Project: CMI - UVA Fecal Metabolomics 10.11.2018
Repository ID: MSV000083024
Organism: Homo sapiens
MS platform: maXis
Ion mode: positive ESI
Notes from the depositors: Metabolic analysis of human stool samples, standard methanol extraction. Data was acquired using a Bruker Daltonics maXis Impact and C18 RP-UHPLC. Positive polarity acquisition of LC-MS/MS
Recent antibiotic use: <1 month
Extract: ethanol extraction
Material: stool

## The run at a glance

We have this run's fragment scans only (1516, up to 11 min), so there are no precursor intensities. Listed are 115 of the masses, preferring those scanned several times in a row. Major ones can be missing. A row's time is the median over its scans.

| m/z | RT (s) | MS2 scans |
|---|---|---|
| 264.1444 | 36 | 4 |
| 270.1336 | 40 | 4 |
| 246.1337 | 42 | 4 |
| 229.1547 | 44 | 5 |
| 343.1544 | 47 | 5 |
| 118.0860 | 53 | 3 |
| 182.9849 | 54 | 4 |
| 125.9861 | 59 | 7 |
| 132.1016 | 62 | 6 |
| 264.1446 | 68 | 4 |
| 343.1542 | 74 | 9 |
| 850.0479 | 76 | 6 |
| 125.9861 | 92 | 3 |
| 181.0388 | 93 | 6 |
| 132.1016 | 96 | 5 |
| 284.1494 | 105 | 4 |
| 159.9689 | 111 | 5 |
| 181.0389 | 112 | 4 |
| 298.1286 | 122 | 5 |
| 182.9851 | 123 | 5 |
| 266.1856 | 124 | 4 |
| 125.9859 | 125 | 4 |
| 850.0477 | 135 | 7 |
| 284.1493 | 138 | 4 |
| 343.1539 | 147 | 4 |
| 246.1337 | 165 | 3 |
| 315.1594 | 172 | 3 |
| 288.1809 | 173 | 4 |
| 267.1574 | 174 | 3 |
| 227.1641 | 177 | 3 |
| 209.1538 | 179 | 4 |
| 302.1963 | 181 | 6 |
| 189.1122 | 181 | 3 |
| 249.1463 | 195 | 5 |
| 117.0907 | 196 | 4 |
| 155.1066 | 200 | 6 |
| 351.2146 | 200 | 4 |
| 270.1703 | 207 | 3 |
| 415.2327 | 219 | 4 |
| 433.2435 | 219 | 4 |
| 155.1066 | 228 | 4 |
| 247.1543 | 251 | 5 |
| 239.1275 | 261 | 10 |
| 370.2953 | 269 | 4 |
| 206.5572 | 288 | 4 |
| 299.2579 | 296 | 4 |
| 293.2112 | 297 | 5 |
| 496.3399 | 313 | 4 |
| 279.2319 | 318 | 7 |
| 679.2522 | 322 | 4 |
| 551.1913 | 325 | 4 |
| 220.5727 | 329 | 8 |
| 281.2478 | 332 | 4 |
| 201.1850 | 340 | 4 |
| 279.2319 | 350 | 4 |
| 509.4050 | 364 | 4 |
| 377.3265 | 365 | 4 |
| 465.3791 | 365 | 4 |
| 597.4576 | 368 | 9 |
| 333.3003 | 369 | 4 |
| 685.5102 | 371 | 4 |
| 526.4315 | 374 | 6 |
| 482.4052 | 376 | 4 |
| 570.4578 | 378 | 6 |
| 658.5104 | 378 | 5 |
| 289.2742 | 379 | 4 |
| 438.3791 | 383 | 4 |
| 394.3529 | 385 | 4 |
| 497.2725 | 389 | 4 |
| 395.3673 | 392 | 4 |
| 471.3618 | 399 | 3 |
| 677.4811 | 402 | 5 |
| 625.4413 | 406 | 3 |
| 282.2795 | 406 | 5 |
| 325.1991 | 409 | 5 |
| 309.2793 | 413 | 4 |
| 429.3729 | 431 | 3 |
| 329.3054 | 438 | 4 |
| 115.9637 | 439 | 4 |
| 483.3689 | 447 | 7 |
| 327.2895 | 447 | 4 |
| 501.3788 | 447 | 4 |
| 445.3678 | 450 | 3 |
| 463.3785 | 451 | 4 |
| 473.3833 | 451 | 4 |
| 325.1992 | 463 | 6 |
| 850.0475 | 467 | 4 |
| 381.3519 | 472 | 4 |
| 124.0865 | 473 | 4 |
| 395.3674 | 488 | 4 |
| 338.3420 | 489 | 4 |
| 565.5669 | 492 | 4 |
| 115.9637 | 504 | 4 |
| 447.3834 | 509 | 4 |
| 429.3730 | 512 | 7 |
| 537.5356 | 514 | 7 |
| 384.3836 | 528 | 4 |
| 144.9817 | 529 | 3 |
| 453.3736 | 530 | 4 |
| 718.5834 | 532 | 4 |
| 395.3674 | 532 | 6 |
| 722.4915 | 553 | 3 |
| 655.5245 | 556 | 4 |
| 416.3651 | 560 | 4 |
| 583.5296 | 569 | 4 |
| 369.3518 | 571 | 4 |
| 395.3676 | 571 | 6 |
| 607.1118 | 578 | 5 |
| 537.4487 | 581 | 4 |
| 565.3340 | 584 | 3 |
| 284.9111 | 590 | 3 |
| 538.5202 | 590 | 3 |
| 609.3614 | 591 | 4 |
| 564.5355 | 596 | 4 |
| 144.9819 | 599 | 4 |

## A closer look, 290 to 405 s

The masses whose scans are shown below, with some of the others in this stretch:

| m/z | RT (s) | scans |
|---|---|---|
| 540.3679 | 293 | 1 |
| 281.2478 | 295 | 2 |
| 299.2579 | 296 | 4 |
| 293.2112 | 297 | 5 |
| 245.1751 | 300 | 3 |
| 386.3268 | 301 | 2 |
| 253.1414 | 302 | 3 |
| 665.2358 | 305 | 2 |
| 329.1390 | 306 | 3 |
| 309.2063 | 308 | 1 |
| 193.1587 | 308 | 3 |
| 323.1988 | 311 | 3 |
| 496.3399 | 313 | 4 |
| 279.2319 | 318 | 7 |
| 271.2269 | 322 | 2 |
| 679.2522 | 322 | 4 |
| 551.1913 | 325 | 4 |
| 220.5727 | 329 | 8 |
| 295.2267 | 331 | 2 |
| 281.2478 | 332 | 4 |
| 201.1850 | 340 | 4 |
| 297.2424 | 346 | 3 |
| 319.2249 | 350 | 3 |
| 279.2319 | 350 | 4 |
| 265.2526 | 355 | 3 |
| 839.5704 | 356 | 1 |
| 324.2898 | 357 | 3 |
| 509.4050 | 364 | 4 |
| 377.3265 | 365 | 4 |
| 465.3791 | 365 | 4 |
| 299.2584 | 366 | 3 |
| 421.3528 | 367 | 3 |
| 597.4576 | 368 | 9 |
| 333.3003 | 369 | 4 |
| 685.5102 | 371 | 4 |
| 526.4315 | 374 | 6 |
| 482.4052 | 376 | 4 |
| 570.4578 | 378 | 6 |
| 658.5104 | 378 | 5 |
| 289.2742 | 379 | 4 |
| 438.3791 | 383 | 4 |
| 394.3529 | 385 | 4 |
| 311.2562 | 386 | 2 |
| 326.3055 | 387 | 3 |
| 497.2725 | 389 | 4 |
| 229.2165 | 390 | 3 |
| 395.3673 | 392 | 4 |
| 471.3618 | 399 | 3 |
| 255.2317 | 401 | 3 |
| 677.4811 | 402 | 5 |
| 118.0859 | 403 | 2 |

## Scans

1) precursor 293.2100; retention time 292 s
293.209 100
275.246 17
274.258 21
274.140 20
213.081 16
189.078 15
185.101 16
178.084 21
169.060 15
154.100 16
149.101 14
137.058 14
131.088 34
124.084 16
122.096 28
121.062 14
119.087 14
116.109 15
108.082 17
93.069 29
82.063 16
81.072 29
Composition C18H29O3+; not identified further. This scan alone may not settle the call. Much of the strong signal is not assigned to this ion.

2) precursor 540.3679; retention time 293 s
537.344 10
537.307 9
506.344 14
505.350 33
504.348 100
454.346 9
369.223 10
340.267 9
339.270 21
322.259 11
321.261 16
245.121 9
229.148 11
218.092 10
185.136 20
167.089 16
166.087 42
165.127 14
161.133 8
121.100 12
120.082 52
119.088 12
Tentatively Phenylalanine conjugated chenodeoxycholic acid, CC(CCC(=O)NC(Cc1ccccc1)C(=O)O)C1CCC2C3C(O)CC4CC(O)CCC4(C)C3CCC12C or a related isomer (C33H49NO5, [M+H]+).

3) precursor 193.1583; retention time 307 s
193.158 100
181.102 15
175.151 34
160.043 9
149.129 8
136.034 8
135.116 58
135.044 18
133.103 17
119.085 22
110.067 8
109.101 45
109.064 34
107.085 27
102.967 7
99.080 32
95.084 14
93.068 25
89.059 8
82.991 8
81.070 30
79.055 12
Composition C13H21O+; not identified further. Confidence 1.00.
Peaks: 79.055 C6H7+ loss of C7H14O; 81.070 C6H9+ loss of C7H12O; 99.080 C6H11O+ loss of C7H10; 107.085 C8H11+ loss of C5H10O; 109.064 C7H9O+ loss of C6H12; 109.101 C8H13+ loss of C5H8O; 119.085 C9H11+ loss of C4H10O; 135.116 C10H15+ loss of C3H6O; 193.158 precursor
Possible structures for C13H20O [M+H]+ (probability): beta-ionone, CC(=O)C=CC1=C(C)CCCC1(C)C, p=25%; 1-(2,6,6-trimethylcyclohex-3-en-1-yl)but-2-en-1-one, CC=CC(=O)C1C(C)C=CCC1(C)C, p=11%; pseudoionone, CC(=O)C=CC=C(C)CCC=C(C)C, p=11%; not listed, p=53%

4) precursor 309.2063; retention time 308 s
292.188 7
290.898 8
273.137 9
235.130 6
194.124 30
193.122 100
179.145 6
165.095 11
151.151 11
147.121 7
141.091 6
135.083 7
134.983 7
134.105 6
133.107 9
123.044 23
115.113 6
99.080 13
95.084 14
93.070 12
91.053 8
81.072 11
Composition C18H29O4+; not identified further. Confidence 0.95.
Peaks: 93.070 C7H9+; 99.080 C6H11O+; 123.044 C7H7O2+ loss of C11H22O2; 141.091 C8H13O2+ loss of C10H16O2; 193.122 C12H17O2+ loss of C6H12O2

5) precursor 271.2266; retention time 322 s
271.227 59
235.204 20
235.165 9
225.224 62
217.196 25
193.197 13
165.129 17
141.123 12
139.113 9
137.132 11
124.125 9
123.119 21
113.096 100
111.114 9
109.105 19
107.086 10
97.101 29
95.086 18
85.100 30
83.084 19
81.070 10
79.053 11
Composition C16H31O3+; not identified further. Confidence 0.98.
Peaks: 81.070 C6H9+ loss of C10H22O3; 83.084 C6H11+ loss of C10H20O3; 85.100 C6H13+ loss of C10H18O3; 95.086 C7H11+ loss of C9H20O3; 97.101 C7H13+ loss of C9H18O3; 107.086 C8H11+; 113.096 C7H13O+ loss of C9H18O2; 137.132 C10H17+ loss of C6H14O3; 217.196 C16H25+ loss of 3 H2O; 271.227 precursor
Possible structures for C16H30O3 [M+H]+ (probability): 10-keto palmitic acid, CCCCCCC(=O)CCCCCCCCC(=O)O, p=5%; 13-oxohexadecanoic acid, CCCC(=O)CCCCCCCCCCCC(=O)O, p=3%; not listed, p=92%

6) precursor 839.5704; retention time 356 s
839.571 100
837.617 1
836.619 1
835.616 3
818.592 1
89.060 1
Best ion formula, uncertain: C41H84NaO15+. Another ion of the same compound would help confirm this.

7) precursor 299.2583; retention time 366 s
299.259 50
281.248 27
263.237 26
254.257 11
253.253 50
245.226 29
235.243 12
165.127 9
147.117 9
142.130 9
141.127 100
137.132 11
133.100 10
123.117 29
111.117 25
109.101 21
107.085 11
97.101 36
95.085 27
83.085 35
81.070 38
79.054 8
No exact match. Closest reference: FA 18:2 ([M+H]+ 281.2475), shifted by +18.0106 (+H2O). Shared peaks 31, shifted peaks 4. That gives C18H35O3+. The scaffold is a hypothesis.
Peaks: 81.070 C6H9+; 83.085 C6H11+; 95.085 C7H11+; 97.101 C7H13+; 107.085 C8H11+; 109.101 C8H13+ loss of C10H22O3; 111.117 C8H15+ loss of C10H20O3; 123.117 C9H15+ loss of C9H20O3; 133.100 C10H13+; 137.132 C10H17+ loss of C8H18O3; 141.127 C9H17O+ loss of C9H18O2; 147.117 C11H15+; 245.226 C18H29+ loss of 3 H2O; 263.237 C18H31O+ loss of 2 H2O; 299.259 precursor

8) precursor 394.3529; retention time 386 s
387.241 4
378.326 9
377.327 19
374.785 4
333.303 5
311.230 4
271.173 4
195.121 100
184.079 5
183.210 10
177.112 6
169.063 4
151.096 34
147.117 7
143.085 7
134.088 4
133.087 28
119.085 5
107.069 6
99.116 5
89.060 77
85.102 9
Likely formula C21H44O5 ([M+NH4]+, ion C21H48NO5+). Confidence 0.91. Class: Organooxygen compounds. This scan alone may not settle the call.
Peaks: 85.102 C6H13+; 99.116 C7H15+; 119.085 C9H11+; 147.117 C11H15+; 151.096 C6H15O4+; 183.210 C13H27+; 377.327 C21H45O5+ loss of NH3
Possible structures for C21H44O5 [M+NH4]+ (probability): 2-[2-[2-(2-tridecoxyethoxy)ethoxy]ethoxy]ethanol, CCCCCCCCCCCCCOCCOCCOCCOCCO, p=12%; 2-[2-[2-(2-tridecan-7-yloxyethoxy)ethoxy]ethoxy]ethanol, CCCCCCC(CCCCCC)OCCOCCOCCOCCO, p=6%; CCCCCCCCCCCC(C)OCCOCCOCCOCCO (in silico), p=4%; not listed, p=78%

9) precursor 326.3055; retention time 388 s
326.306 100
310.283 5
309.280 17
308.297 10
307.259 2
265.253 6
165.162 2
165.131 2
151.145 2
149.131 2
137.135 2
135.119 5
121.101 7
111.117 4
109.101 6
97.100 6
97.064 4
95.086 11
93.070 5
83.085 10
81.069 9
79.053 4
Composition C20H40NO2+; not identified further. Confidence 1.00. Class: Organonitrogen compounds.
Peaks: 81.069 C6H9+; 83.085 C6H11+; 93.070 C7H9+; 95.086 C7H11+; 97.064 C6H9O+; 97.100 C7H13+; 109.101 C8H13+; 111.117 C8H15+; 121.101 C9H13+; 265.253 C18H33O+ loss of C2H7NO; 326.306 precursor

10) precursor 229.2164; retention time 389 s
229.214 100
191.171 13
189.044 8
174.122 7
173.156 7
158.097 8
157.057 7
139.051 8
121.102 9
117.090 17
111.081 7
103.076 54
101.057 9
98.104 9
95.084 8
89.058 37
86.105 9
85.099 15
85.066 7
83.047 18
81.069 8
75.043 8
Formula: undetermined. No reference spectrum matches.

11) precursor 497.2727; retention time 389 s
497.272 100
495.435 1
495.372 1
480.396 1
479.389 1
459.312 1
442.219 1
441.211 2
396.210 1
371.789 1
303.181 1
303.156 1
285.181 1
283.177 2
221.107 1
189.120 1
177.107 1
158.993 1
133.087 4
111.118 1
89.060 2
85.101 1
Composition C24H42NaO9+; not identified further. Another ion of the same compound would help confirm this.

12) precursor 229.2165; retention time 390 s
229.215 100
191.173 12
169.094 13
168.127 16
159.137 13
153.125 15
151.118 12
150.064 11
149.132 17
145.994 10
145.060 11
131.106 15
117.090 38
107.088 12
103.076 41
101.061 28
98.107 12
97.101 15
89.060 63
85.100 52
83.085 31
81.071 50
Composition C14H29O2+; not identified further. Confidence 0.98. Class: Fatty Acyls.
Peaks: 81.071 C6H9+; 83.085 C6H11+ loss of C8H18O2; 85.100 C6H13+ loss of C8H16O2; 97.101 C7H13+ loss of C7H16O2; 101.061 C5H9O2+ loss of C9H20; 103.076 C5H11O2+ loss of C9H18; 117.090 C6H13O2+ loss of C8H16; 131.106 C7H15O2+ loss of C7H14; 149.132 C11H17+; 159.137 C9H19O2+ loss of C5H10; 229.215 precursor
Possible structures for C14H28O2 [M+H]+ (probability): Ethyl dodecanoate, CCCCCCCCCCCC(=O)OCC, p=19%; Myristic acid, CCCCCCCCCCCCCC(=O)O, p=5%; Methyl tridecanoate, CCCCCCCCCCCCC(=O)OC, p=4%; not listed, p=72%

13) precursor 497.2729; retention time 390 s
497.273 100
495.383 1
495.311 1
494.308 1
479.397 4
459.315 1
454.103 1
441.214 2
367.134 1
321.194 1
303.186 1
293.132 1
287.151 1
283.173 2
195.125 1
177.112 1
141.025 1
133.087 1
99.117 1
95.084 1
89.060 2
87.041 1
Composition C24H42NaO9+; not identified further. Another ion of the same compound would help confirm this.

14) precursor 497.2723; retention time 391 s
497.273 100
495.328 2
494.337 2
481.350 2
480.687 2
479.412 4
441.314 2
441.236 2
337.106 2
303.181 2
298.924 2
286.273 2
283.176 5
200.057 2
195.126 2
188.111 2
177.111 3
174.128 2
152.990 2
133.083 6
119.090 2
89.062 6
Composition C24H42NaO9+; not identified further. Another ion of the same compound would help confirm this.

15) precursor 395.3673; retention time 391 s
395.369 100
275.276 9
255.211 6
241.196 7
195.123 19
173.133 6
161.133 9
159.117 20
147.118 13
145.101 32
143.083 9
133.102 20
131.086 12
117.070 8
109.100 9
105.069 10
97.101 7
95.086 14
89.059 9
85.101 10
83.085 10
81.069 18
Best ion formula, uncertain: C29H47+. Confidence 0.88. Class: Steroids and steroid derivatives.
Peaks: 81.069 C6H9+; 83.085 C6H11+; 85.101 C6H13+; 95.086 C7H11+; 97.101 C7H13+; 105.069 C8H9+; 109.100 C8H13+; 117.070 C9H9+; 131.086 C10H11+; 133.102 C10H13+; 145.101 C11H13+; 159.117 C12H15+; 173.133 C13H17+; 255.211 C19H27+ loss of C10H20; 395.369 precursor
Possible structures (probability): Ikshusterol, CCC(CCC(C)C1CCC2C3C(O)C=C4CC(O)CCC4(C)C3CCC12C)C(C)C as [M+H-2H2O]+, p=19%; Stigmast-4-ene-3,6-diol, CCC(CCC(C)C1CCC2C3CC(O)C4=CC(O)CCC4(C)C3CCC12C)C(C)C as [M+H-2H2O]+, p=4%; CCC(CCC(C)C1CCC2C3C=CC4=CC=CCC4(C)C3CCC12C)C(C)C as [M+H]+, p=4%; not listed, p=73%

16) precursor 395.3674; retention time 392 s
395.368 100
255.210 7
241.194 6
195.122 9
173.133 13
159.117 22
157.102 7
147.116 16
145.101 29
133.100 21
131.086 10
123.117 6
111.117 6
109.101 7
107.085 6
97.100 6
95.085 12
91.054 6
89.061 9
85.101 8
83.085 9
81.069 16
Best ion formula, uncertain: C29H47+. Confidence 0.88. Class: Steroids and steroid derivatives.
Peaks: 81.069 C6H9+; 83.085 C6H11+; 85.101 C6H13+; 91.054 C7H7+; 95.085 C7H11+; 107.085 C8H11+; 109.101 C8H13+; 111.117 C8H15+; 123.117 C9H15+; 131.086 C10H11+; 133.100 C10H13+; 145.101 C11H13+; 147.116 C11H15+; 157.102 C12H13+; 159.117 C12H15+; 173.133 C13H17+; 241.194 C18H25+ loss of C11H22; 255.210 C19H27+ loss of C10H20; 395.368 precursor
Possible structures (probability): Ikshusterol, CCC(CCC(C)C1CCC2C3C(O)C=C4CC(O)CCC4(C)C3CCC12C)C(C)C as [M+H-2H2O]+, p=19%; Stigmast-4-ene-3,6-diol, CCC(CCC(C)C1CCC2C3CC(O)C4=CC(O)CCC4(C)C3CCC12C)C(C)C as [M+H-2H2O]+, p=4%; CCC(CCC(C)C1CCC2C3C=CC4=CC=CCC4(C)C3CCC12C)C(C)C as [M+H]+, p=4%; not listed, p=73%

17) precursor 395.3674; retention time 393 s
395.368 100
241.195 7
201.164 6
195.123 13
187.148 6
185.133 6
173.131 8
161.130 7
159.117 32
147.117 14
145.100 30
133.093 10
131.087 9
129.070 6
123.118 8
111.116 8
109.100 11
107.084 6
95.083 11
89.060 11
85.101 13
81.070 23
Best ion formula, uncertain: C29H47+.

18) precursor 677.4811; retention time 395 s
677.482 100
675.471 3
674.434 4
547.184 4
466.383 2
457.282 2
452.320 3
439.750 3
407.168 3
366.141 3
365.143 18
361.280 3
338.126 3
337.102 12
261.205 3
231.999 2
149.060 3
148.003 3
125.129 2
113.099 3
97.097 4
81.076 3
Formula: undetermined. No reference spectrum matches.

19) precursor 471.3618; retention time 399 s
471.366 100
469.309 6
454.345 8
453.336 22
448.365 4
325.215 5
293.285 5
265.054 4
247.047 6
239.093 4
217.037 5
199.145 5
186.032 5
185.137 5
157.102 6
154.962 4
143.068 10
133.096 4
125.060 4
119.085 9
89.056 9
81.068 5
Fragments with one fitting formula: 125.060 C7H9O2+. Formula: undetermined. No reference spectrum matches.

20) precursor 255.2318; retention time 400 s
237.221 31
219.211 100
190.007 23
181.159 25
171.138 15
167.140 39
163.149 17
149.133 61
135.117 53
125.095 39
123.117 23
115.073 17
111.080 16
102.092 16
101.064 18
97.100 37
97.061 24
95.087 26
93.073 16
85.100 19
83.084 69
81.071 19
Composition C16H31O2+; not identified further.

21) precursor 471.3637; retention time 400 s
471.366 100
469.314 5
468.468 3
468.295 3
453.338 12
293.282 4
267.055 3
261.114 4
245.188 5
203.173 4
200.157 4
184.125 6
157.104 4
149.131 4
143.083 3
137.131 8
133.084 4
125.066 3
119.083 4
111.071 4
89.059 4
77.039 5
Fragments with one fitting formula: 89.059 C4H9O2+, 77.039 C6H5+. Formula: undetermined. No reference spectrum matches.

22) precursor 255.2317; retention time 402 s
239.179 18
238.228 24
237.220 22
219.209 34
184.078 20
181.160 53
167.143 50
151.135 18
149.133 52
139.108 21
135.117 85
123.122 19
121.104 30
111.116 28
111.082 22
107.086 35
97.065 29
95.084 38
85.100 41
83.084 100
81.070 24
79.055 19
Composition C16H31O2+; not identified further. This scan alone may not settle the call.

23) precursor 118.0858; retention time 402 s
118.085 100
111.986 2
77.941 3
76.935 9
Composition C5H12NO2+; not identified further. This scan alone may not settle the call.

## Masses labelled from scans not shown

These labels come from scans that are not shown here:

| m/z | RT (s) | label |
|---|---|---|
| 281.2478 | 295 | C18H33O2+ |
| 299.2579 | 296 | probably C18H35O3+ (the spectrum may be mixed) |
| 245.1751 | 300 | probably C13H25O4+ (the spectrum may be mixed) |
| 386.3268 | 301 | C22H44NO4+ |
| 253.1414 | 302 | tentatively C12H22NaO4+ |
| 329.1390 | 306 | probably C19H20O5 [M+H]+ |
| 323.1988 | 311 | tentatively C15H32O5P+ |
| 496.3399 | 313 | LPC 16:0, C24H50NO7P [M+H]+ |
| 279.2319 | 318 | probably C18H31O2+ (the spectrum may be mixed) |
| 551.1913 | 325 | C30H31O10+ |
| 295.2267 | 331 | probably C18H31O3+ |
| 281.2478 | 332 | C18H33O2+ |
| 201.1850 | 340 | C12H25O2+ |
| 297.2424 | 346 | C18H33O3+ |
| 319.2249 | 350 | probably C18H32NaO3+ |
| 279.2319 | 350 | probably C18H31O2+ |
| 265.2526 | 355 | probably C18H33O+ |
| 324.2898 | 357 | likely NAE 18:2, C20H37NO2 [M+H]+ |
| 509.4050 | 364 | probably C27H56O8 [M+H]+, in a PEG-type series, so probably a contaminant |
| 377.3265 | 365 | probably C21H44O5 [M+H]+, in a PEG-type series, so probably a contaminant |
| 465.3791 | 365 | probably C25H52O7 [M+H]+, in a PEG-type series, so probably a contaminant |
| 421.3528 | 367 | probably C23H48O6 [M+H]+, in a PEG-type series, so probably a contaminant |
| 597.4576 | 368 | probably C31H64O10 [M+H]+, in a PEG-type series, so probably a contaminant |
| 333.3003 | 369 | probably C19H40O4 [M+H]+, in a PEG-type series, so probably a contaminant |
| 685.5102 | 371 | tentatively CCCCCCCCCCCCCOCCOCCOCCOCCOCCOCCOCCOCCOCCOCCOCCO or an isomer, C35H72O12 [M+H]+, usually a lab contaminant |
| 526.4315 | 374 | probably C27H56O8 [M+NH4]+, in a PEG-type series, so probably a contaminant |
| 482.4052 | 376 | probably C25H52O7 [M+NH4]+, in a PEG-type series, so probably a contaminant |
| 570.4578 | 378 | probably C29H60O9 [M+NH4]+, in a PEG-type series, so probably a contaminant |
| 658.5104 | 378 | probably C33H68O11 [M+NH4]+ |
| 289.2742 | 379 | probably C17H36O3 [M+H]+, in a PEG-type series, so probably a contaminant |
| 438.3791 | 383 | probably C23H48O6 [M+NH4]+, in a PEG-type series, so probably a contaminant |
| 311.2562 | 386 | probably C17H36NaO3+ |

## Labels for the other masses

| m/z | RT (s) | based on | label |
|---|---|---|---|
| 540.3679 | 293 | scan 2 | tentatively Phenylalanine conjugated chenodeoxycholic acid or an isomer, C33H49NO5 [M+H]+ |
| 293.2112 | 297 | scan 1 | probably C18H29O3+ (the spectrum may be mixed) |
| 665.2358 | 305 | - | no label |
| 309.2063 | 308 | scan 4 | C18H29O4+ |
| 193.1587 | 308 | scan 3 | C13H21O+ |
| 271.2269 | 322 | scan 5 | C16H31O3+ |
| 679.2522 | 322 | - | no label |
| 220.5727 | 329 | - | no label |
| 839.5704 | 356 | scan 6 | tentatively C41H84NaO15+ |
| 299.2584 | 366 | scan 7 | C18H35O3+ |
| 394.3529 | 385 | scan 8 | probably C21H44O5 [M+NH4]+, in a PEG-type series, so probably a contaminant |
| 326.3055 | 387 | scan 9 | C20H40NO2+ |
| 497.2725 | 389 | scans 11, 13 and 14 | probably C24H42NaO9+ |
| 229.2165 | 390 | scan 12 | C14H29O2+ |
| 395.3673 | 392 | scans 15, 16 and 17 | tentatively C29H47+ |
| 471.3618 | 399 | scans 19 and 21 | no label |
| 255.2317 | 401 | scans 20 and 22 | probably C16H31O2+ |
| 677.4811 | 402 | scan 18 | no label |
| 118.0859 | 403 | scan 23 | probably C5H12NO2+ |